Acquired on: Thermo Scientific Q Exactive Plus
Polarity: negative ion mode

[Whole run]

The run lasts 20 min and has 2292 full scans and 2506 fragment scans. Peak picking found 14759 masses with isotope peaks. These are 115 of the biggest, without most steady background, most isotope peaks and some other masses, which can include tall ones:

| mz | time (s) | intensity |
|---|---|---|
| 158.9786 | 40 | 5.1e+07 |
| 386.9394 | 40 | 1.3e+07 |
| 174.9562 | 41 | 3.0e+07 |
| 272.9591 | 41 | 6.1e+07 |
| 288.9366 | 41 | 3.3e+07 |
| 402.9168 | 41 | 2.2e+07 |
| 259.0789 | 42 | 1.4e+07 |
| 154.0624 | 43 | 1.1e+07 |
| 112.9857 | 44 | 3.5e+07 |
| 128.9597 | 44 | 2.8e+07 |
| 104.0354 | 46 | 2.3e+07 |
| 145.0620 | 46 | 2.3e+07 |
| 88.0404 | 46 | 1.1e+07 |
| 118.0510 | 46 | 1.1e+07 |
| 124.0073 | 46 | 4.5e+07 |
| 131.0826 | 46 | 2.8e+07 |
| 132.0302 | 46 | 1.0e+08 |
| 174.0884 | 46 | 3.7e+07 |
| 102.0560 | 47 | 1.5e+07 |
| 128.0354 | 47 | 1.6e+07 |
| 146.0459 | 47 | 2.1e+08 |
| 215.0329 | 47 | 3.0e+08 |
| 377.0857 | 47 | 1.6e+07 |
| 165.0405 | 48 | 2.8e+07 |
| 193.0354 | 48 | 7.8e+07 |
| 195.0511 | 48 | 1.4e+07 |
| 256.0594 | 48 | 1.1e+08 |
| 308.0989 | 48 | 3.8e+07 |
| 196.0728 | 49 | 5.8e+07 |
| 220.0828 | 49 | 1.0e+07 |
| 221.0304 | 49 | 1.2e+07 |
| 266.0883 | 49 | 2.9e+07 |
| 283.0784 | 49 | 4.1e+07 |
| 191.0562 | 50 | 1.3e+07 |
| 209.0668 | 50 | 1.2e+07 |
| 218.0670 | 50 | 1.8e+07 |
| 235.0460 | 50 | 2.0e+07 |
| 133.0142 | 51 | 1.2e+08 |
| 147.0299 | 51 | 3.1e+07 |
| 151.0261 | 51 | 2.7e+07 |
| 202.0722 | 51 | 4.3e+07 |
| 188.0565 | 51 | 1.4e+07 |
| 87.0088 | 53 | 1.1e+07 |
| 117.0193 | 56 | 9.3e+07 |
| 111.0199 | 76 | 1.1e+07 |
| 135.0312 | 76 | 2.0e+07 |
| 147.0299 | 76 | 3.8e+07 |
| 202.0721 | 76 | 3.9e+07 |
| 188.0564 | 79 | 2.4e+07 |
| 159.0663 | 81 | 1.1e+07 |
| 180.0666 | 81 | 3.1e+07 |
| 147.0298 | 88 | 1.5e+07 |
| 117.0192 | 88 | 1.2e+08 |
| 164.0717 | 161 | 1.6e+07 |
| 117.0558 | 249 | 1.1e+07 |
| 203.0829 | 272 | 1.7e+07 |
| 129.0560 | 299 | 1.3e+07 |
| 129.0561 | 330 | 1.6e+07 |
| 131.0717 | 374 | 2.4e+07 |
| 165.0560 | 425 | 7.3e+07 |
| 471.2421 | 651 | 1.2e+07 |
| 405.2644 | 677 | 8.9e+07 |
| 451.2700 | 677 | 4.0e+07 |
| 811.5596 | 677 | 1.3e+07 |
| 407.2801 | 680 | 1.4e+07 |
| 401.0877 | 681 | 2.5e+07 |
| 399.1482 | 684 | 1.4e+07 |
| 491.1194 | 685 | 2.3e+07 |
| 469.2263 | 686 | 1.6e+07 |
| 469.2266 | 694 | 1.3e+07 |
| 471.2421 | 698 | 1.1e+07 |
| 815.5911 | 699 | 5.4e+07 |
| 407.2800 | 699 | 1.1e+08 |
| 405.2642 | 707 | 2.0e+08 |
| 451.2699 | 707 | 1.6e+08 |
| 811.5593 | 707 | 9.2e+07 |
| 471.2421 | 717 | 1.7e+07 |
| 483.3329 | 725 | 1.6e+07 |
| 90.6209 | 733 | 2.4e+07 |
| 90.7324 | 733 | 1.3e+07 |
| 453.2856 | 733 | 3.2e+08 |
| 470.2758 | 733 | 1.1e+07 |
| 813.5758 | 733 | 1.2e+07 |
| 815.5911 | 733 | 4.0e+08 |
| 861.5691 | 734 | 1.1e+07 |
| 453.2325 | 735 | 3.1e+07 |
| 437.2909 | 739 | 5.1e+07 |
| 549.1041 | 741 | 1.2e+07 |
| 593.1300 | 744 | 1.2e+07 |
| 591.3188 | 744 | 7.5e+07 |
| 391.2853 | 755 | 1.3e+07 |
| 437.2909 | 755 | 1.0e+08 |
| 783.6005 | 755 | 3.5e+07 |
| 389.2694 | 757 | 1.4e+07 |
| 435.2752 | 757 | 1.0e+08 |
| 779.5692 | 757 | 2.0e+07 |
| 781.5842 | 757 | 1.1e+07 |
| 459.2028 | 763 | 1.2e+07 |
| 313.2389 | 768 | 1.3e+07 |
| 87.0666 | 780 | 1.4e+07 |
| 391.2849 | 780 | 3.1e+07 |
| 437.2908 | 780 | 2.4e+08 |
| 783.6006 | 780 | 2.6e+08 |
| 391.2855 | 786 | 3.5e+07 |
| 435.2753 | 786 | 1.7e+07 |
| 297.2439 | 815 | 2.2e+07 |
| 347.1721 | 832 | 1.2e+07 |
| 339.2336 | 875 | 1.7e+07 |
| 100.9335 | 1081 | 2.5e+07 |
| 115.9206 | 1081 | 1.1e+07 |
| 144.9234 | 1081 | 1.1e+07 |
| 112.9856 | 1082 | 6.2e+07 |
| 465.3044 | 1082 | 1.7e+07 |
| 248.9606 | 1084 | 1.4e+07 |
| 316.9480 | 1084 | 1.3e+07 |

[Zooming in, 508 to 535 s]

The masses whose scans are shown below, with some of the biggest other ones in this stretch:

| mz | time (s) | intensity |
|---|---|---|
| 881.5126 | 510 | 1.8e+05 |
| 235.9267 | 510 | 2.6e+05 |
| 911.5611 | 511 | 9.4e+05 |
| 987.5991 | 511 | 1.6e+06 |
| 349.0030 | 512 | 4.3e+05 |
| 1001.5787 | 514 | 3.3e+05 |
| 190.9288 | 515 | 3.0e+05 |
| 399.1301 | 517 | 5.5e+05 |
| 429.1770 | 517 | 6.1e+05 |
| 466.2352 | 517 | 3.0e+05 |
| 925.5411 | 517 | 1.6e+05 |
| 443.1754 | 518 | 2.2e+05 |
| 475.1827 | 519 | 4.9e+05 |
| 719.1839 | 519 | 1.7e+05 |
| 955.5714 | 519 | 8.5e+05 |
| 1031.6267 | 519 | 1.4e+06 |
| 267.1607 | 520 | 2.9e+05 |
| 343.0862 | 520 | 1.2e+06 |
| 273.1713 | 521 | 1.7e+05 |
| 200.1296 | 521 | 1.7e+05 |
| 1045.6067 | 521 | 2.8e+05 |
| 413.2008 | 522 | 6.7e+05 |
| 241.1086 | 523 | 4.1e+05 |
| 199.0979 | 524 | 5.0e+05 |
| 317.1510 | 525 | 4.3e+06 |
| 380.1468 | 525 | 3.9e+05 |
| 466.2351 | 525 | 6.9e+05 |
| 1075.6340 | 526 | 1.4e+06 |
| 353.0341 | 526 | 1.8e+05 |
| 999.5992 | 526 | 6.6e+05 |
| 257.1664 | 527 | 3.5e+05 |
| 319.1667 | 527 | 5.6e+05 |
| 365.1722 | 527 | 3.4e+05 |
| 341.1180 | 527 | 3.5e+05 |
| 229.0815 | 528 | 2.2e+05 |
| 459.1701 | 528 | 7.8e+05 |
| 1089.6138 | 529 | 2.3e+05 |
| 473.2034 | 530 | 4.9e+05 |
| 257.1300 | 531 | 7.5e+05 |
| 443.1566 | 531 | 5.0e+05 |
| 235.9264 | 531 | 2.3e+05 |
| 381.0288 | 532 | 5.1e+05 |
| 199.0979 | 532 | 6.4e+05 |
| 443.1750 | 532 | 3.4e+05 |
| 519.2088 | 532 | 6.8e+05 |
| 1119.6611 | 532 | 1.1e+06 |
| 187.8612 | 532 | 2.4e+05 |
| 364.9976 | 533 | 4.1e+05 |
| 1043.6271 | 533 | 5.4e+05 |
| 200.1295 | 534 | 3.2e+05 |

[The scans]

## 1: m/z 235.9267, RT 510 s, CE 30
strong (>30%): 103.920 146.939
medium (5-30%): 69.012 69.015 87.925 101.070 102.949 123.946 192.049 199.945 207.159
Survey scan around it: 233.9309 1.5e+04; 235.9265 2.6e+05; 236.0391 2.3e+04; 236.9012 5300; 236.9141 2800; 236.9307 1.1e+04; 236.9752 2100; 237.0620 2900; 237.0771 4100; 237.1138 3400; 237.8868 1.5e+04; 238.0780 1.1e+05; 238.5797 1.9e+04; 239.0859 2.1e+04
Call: Reads as inorganic or metal-containing ion.

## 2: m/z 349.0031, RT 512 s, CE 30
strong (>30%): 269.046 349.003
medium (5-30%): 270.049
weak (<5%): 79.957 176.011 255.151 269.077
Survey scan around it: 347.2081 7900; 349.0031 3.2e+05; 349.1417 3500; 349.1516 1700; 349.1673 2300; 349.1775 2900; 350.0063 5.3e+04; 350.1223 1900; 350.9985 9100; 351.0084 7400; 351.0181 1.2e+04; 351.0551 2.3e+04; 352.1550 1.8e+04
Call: C15H9O8S-; most likely C15H10O8S as [M-H]-. No structure assigned.
Annotated peaks:
- 269.046 = C15H9O5- loss of SO3
- 349.003 = C15H9O8S- precursor

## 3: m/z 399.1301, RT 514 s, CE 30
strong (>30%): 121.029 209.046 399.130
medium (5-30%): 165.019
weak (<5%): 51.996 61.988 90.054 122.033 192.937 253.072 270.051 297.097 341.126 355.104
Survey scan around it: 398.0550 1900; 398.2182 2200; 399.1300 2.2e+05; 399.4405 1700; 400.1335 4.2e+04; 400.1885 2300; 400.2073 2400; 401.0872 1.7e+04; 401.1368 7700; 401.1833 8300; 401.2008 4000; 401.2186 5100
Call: C18H23O10-; most likely C18H24O10 as [M-H]-. No structure assigned. Class: Benzene and substituted derivatives.
Annotated peaks:
- 121.029 = C7H5O2-
- 165.019 = C8H5O4-
- 209.046 = C10H9O5-
- 297.097 = C14H17O7-
- 399.130 = C18H23O10- precursor
Ranked candidates for C18H24O10 [M-H]-:
- 17% O=C(O)COCCOCCOCCOC(=O)c1ccc(C(=O)OCCO)cc1 (in silico)
- 83% something else

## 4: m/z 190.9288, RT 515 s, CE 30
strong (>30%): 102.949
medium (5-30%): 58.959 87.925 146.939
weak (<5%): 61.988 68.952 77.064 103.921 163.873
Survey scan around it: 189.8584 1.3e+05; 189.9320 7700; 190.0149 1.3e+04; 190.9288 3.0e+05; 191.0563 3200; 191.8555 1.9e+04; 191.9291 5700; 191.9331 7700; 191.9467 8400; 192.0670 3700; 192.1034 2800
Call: Reads as inorganic or metal-containing ion.

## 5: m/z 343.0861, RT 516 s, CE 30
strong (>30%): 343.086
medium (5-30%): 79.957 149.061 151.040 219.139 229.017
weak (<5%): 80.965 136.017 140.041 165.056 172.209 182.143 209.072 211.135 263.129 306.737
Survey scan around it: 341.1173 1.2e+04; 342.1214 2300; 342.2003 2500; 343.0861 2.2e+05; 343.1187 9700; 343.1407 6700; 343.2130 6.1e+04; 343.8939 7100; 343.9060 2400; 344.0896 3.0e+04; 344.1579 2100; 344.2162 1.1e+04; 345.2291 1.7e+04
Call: C15H19O7S-; most likely C15H20O7S as [M-H]-. No structure assigned.
Annotated peaks:
- 80.965 = HO3S-
- 149.061 = C9H9O2-
- 151.040 = C8H7O3-
- 165.056 = C9H9O3-
- 211.135 = C12H19O3-
- 219.139 = C14H19O2-
- 229.017 = C9H9O5S-
- 263.129 = C15H19O4- loss of SO3
- 343.086 = C15H19O7S- precursor
Ranked candidates for C15H20O7S [M-H]-:
- 50% gamma-CEHC sulfate, Cc1c(OS(=O)(=O)O)cc2c(c1C)OC(C)(CCC(=O)O)CC2
- 50% something else

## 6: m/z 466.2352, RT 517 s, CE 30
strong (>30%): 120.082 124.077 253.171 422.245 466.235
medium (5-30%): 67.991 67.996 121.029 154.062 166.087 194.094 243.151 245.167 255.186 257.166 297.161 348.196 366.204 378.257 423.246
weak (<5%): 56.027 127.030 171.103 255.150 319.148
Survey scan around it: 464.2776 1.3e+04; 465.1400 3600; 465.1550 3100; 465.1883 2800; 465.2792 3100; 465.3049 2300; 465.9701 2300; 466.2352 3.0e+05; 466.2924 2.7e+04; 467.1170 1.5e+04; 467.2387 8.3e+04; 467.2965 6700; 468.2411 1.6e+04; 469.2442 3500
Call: C26H32N3O5-; most likely C26H33N3O5 as [M-H]-. No structure assigned.
Annotated peaks:
- 67.991 = C3O2-•
- 120.082 = C8H10N-
- 121.029 = C7H5O2-
- 124.077 = C7H10NO-
- 154.062 = C6H8N3O2-
- 166.087 = C9H12NO2-
- 171.103 = C9H15O3-
- 194.094 = C9H12N3O2-
- 243.151 = C15H19N2O-
- 245.167 = C15H21N2O-
- 253.171 = C17H21N2-
- 255.150 = C16H19N2O-
- 255.186 = C17H23N2-
- 257.166 = C16H21N2O-
- 297.161 = C18H21N2O2-
- 319.148 = C25H19-
- 348.196 = C23H26NO2-
- 366.204 = C18H28N3O5-
- 378.257 = C24H32N3O- loss of C2O4
- 422.245 = C25H32N3O3- loss of CO2
- 466.235 = C26H32N3O5- precursor

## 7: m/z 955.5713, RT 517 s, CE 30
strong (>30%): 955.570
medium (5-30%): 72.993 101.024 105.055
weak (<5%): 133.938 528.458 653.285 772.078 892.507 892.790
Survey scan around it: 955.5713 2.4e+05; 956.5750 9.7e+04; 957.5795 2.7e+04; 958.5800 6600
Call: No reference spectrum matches. No confident formula.

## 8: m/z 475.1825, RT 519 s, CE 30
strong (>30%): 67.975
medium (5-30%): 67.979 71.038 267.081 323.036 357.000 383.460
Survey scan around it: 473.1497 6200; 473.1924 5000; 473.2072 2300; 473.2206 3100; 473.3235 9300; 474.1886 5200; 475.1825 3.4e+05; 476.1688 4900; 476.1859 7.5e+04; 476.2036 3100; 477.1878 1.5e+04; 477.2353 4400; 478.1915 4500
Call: Ion formula C21H31O12-; adduct and structure open. Another ion of the same compound would help confirm this. Some main peaks are unassigned, so the spectrum may be mixed.

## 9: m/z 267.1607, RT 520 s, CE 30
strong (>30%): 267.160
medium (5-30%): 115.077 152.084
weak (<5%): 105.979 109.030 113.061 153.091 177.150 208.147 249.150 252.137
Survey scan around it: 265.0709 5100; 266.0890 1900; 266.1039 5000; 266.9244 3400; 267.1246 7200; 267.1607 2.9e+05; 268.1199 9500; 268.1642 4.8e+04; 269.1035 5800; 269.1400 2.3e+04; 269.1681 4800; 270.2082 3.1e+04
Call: C15H23O4-; most likely C15H24O4 as [M-H]-. No structure assigned. Class: Prenol lipids.
Annotated peaks:
- 109.030 = C6H5O2-
- 113.061 = C6H9O2-
- 115.077 = C6H11O2-
- 152.084 = C9H12O2-•
- 153.091 = C9H13O2-
- 249.150 = C15H21O3- loss of H2O
- 252.137 = C14H20O4-•
- 267.160 = C15H23O4- precursor
Ranked candidates for C15H24O4 [M-H]-:
- 43% CC1=CC(=O)CC(C)(C)C1(O)CCC(C)CC(=O)O
- 57% something else

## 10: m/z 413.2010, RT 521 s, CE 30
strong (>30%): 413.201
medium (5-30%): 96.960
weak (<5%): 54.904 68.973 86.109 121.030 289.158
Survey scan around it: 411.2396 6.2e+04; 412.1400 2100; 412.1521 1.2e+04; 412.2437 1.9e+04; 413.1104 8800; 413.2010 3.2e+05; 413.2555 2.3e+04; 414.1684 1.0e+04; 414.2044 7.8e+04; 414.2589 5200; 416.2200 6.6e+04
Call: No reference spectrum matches. Candidate ion formulas, none certain: C21H33O6S-, score 0.81. If right, neutral C21H34O6S, [M-H]-.

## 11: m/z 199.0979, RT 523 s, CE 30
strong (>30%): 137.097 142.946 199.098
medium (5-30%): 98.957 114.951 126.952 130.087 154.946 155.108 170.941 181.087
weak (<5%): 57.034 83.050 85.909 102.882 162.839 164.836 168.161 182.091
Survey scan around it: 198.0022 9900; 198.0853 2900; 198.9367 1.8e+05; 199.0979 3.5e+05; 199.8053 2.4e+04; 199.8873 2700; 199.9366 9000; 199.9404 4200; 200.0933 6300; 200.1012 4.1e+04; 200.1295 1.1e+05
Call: C10H15O4-; most likely C10H16O4 as [M-H]-. No structure assigned.

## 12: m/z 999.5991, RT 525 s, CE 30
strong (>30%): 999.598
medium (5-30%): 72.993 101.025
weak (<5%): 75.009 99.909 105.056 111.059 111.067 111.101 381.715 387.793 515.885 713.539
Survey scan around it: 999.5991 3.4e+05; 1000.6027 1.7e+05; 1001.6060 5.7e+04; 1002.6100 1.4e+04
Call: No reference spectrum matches. No confident formula.

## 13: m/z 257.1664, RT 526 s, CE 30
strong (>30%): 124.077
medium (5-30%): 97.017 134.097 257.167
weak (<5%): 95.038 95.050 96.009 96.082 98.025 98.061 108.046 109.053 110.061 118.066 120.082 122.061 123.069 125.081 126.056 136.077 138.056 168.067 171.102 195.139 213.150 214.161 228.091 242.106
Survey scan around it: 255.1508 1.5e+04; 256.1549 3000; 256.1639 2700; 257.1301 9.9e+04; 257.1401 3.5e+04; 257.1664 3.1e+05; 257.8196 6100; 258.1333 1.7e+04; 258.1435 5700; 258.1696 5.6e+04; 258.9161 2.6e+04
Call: Ion formula probably C16H21N2O-.
Annotated peaks:
- 124.077 = C7H10NO-
- 134.097 = C9H12N-
- 257.167 = C16H21N2O- precursor

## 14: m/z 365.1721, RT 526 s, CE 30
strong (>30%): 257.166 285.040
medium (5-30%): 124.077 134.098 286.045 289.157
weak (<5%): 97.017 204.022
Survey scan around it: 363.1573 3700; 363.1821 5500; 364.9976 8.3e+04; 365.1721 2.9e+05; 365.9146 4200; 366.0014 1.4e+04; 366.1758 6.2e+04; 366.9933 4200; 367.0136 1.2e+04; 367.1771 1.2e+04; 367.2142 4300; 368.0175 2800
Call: Ion formula probably C18H25N2O6-. Another ion of the same compound would help confirm this. Some main peaks are unassigned, so the spectrum may be mixed.

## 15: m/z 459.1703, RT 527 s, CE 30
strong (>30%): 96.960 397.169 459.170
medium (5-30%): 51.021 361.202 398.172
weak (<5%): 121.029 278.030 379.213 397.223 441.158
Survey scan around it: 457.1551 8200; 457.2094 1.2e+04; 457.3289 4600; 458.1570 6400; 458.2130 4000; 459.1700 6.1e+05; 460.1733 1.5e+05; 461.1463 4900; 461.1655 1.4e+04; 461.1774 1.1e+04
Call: C21H31O9S-; most likely C21H32O9S as [M-H]-. No structure assigned.
Annotated peaks:
- 96.960 = HO4S-
- 361.202 = C21H29O5- loss of H2O4S
- 397.169 = C20H29O6S- loss of CH2O3
- 459.170 = C21H31O9S- precursor

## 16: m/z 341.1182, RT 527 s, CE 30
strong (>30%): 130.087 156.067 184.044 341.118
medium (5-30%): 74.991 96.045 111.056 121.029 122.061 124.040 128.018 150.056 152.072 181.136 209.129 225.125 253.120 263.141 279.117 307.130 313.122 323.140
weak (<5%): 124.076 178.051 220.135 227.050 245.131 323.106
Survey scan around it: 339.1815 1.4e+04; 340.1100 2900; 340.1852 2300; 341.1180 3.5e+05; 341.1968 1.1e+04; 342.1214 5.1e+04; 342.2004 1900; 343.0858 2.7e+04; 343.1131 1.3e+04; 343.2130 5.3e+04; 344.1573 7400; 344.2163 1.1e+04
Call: C15H21N2O5S-; most likely C15H22N2O5S as [M-H]-. No structure assigned.
Annotated peaks:
- 74.991 = C2H3OS-
- 96.045 = C5H6NO-
- 111.056 = C5H7N2O-
- 121.029 = C7H5O2-
- 122.061 = C7H8NO-
- 124.040 = C6H6NO2-
- 124.076 = C7H10NO-
- 128.018 = C5H6NOS-
- 130.087 = C6H12NO2-
- 150.056 = C8H8NO2-
- 152.072 = C8H10NO2-
- 156.067 = C7H10NO3-
- 178.051 = C9H8NO3-
- 184.044 = C8H10NO2S-
- 209.129 = C11H17N2O2-
- 220.135 = C13H18NO2-
- 225.125 = C11H17N2O3-
- 227.050 = C9H11N2O3S-
- 253.120 = C12H17N2O4- loss of C3H4OS
- 263.141 = C14H19N2O3- loss of CH2O2S
- 279.117 = C14H19N2O2S- loss of CH2O3
- 307.130 = C15H19N2O5- loss of H2S
- 313.122 = C14H21N2O4S- loss of CO
- 323.106 = C15H19N2O4S- loss of H2O
- 341.118 = C15H21N2O5S- precursor

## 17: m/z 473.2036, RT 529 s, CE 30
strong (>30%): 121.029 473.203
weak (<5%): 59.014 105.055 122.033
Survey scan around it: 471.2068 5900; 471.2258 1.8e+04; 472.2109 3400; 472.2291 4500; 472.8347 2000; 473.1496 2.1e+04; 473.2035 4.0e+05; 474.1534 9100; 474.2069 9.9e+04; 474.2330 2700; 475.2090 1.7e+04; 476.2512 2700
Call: Ion formula probably C22H33O11-.
Annotated peaks:
- 59.014 = C2H3O2-
- 121.029 = C7H5O2-
- 473.203 = C22H33O11- precursor
Ranked candidates for C22H34O11 [M-H]-:
- 8% O=C(O)c1ccc(C(=O)OCCOCCOCCOCCOCCOCCOCCO)cc1 (in silico)
- 3% O=C(O)c1ccccc1C(=O)OCCOCCOCCOCCOCCOCCOCCO (in silico)
- 3% O=C(O)c1cccc(C(=O)OCCOCCOCCOCCOCCOCCOCCO)c1 (in silico)
- 86% something else

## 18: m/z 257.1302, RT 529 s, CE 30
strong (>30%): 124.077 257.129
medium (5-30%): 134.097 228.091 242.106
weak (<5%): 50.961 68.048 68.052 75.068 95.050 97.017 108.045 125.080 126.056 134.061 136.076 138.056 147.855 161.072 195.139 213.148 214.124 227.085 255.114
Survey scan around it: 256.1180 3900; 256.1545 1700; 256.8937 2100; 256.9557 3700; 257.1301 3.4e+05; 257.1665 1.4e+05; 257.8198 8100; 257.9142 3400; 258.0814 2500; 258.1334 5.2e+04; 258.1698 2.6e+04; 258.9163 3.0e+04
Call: C15H17N2O2-; most likely C15H18N2O2 as [M-H]-. No structure assigned.
Annotated peaks:
- 95.050 = C6H7O-
- 97.017 = C4H3NO2-•
- 108.045 = C6H6NO-
- 124.077 = C7H10NO-
- 134.061 = C8H8NO-
- 134.097 = C9H12N-
- 136.076 = C8H10NO-
- 138.056 = C7H8NO2-
- 161.072 = C9H9N2O- loss of C6H8O
- 214.124 = C14H16NO- loss of HNCO
- 228.091 = C13H12N2O2-•
- 242.106 = C14H14N2O2-•
- 257.129 = C15H17N2O2- precursor

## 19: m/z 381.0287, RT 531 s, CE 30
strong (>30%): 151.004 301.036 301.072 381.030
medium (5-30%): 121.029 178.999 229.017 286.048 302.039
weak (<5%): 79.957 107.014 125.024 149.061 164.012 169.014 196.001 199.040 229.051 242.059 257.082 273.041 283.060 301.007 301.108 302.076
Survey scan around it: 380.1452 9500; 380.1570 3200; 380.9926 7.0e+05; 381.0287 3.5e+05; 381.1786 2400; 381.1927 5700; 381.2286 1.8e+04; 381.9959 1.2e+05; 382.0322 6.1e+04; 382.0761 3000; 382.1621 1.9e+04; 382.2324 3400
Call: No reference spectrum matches. Candidate ion formulas, none certain: C16H13O9S-, score 0.95. If right, neutral C16H14O9S, [M-H]-. If C16H13O9S-: assigned ions: 301.072 C16H13O6-, 301.036 C15H9O7-, 229.017 C9H9O5S-, 121.029 C7H5O2-. Losses from the precursor: SO3 to 301.072. The spectrum may be mixed.

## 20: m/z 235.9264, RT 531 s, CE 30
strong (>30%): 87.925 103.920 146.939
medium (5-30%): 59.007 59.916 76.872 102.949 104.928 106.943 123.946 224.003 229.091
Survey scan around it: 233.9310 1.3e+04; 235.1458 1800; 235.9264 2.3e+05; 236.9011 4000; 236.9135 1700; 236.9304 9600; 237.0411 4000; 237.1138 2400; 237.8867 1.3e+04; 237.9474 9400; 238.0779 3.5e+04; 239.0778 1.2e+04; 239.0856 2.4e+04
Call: Reads as inorganic or metal-containing ion.

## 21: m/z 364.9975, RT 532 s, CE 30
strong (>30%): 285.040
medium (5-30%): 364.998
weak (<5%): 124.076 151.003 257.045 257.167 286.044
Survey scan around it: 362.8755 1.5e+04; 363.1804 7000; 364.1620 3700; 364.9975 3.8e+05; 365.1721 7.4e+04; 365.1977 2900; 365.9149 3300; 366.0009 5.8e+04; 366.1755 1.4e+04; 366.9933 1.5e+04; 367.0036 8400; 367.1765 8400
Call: C15H9O9S-; most likely C15H10O9S as [M-H]-. No structure assigned.
Annotated peaks:
- 285.040 = C15H9O6- loss of SO3
- 364.998 = C15H9O9S- precursor

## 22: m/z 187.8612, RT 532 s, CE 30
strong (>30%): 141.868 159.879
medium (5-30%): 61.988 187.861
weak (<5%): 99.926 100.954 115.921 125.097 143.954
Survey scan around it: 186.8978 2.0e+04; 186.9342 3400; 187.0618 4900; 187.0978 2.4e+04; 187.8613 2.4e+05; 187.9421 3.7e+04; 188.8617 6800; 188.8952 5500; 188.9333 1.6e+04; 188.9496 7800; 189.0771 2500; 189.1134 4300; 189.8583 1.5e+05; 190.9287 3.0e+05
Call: Reads as inorganic or metal-containing ion.

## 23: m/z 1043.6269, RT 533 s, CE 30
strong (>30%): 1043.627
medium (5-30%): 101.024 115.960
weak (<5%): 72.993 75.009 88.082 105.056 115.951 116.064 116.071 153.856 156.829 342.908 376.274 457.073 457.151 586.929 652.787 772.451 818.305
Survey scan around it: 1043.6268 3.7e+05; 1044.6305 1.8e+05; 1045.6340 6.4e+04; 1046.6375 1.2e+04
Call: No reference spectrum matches. No confident formula.

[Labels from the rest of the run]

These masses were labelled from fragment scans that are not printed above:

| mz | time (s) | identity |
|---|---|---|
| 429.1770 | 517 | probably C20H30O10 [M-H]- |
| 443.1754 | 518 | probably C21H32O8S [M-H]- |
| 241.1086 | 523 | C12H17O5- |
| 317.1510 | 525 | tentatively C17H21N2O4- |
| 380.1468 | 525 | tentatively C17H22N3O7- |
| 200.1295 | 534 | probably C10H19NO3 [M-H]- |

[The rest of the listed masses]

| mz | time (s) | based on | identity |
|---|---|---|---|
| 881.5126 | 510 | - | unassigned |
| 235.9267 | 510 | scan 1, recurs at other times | probably an inorganic or metal-containing ion (perhaps background, or a peak's tail) |
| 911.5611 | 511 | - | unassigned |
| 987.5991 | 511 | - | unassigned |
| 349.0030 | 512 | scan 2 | probably C15H10O8S [M-H]- |
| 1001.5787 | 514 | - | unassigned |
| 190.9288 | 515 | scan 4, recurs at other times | probably an inorganic or metal-containing ion (perhaps background, or a peak's tail) |
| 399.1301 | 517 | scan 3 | probably C18H24O10 [M-H]- |
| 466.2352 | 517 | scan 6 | probably C26H33N3O5 [M-H]- |
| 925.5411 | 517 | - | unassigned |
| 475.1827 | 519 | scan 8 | probably C21H31O12- (the spectrum may be mixed) |
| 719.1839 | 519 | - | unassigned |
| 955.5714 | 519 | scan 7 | unassigned |
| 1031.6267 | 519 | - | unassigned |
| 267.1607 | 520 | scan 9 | probably C15H24O4 [M-H]- |
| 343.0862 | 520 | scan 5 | probably C15H20O7S [M-H]- |
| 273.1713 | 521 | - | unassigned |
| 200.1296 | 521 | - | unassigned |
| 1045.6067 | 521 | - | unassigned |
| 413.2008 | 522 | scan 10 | unassigned |
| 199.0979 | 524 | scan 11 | probably C10H16O4 [M-H]- |
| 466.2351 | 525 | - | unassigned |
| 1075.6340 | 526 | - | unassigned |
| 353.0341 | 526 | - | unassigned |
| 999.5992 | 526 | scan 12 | unassigned |
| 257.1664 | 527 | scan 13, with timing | C16H21N2O-, probably an in-source fragment of the molecule that gives 365.1722 (tentatively C18H25N2O6-) |
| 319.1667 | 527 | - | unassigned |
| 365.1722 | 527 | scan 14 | tentatively C18H25N2O6- (the spectrum may be mixed) |
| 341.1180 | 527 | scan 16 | probably C15H22N2O5S [M-H]- |
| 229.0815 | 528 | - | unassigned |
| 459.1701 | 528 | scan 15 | probably C21H32O9S [M-H]- |
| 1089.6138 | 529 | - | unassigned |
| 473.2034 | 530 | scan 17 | tentatively C22H33O11- |
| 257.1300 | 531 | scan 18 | probably C15H18N2O2 [M-H]- |
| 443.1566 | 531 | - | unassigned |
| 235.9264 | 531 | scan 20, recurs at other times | probably an inorganic or metal-containing ion (perhaps background, or a peak's tail) |
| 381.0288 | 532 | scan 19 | unassigned |
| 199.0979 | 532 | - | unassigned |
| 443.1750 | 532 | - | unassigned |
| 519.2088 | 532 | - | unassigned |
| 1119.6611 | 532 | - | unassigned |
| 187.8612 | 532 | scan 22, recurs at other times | probably an inorganic or metal-containing ion (perhaps background, or a peak's tail) |
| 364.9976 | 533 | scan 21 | probably C15H10O9S [M-H]- |
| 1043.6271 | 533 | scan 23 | unassigned |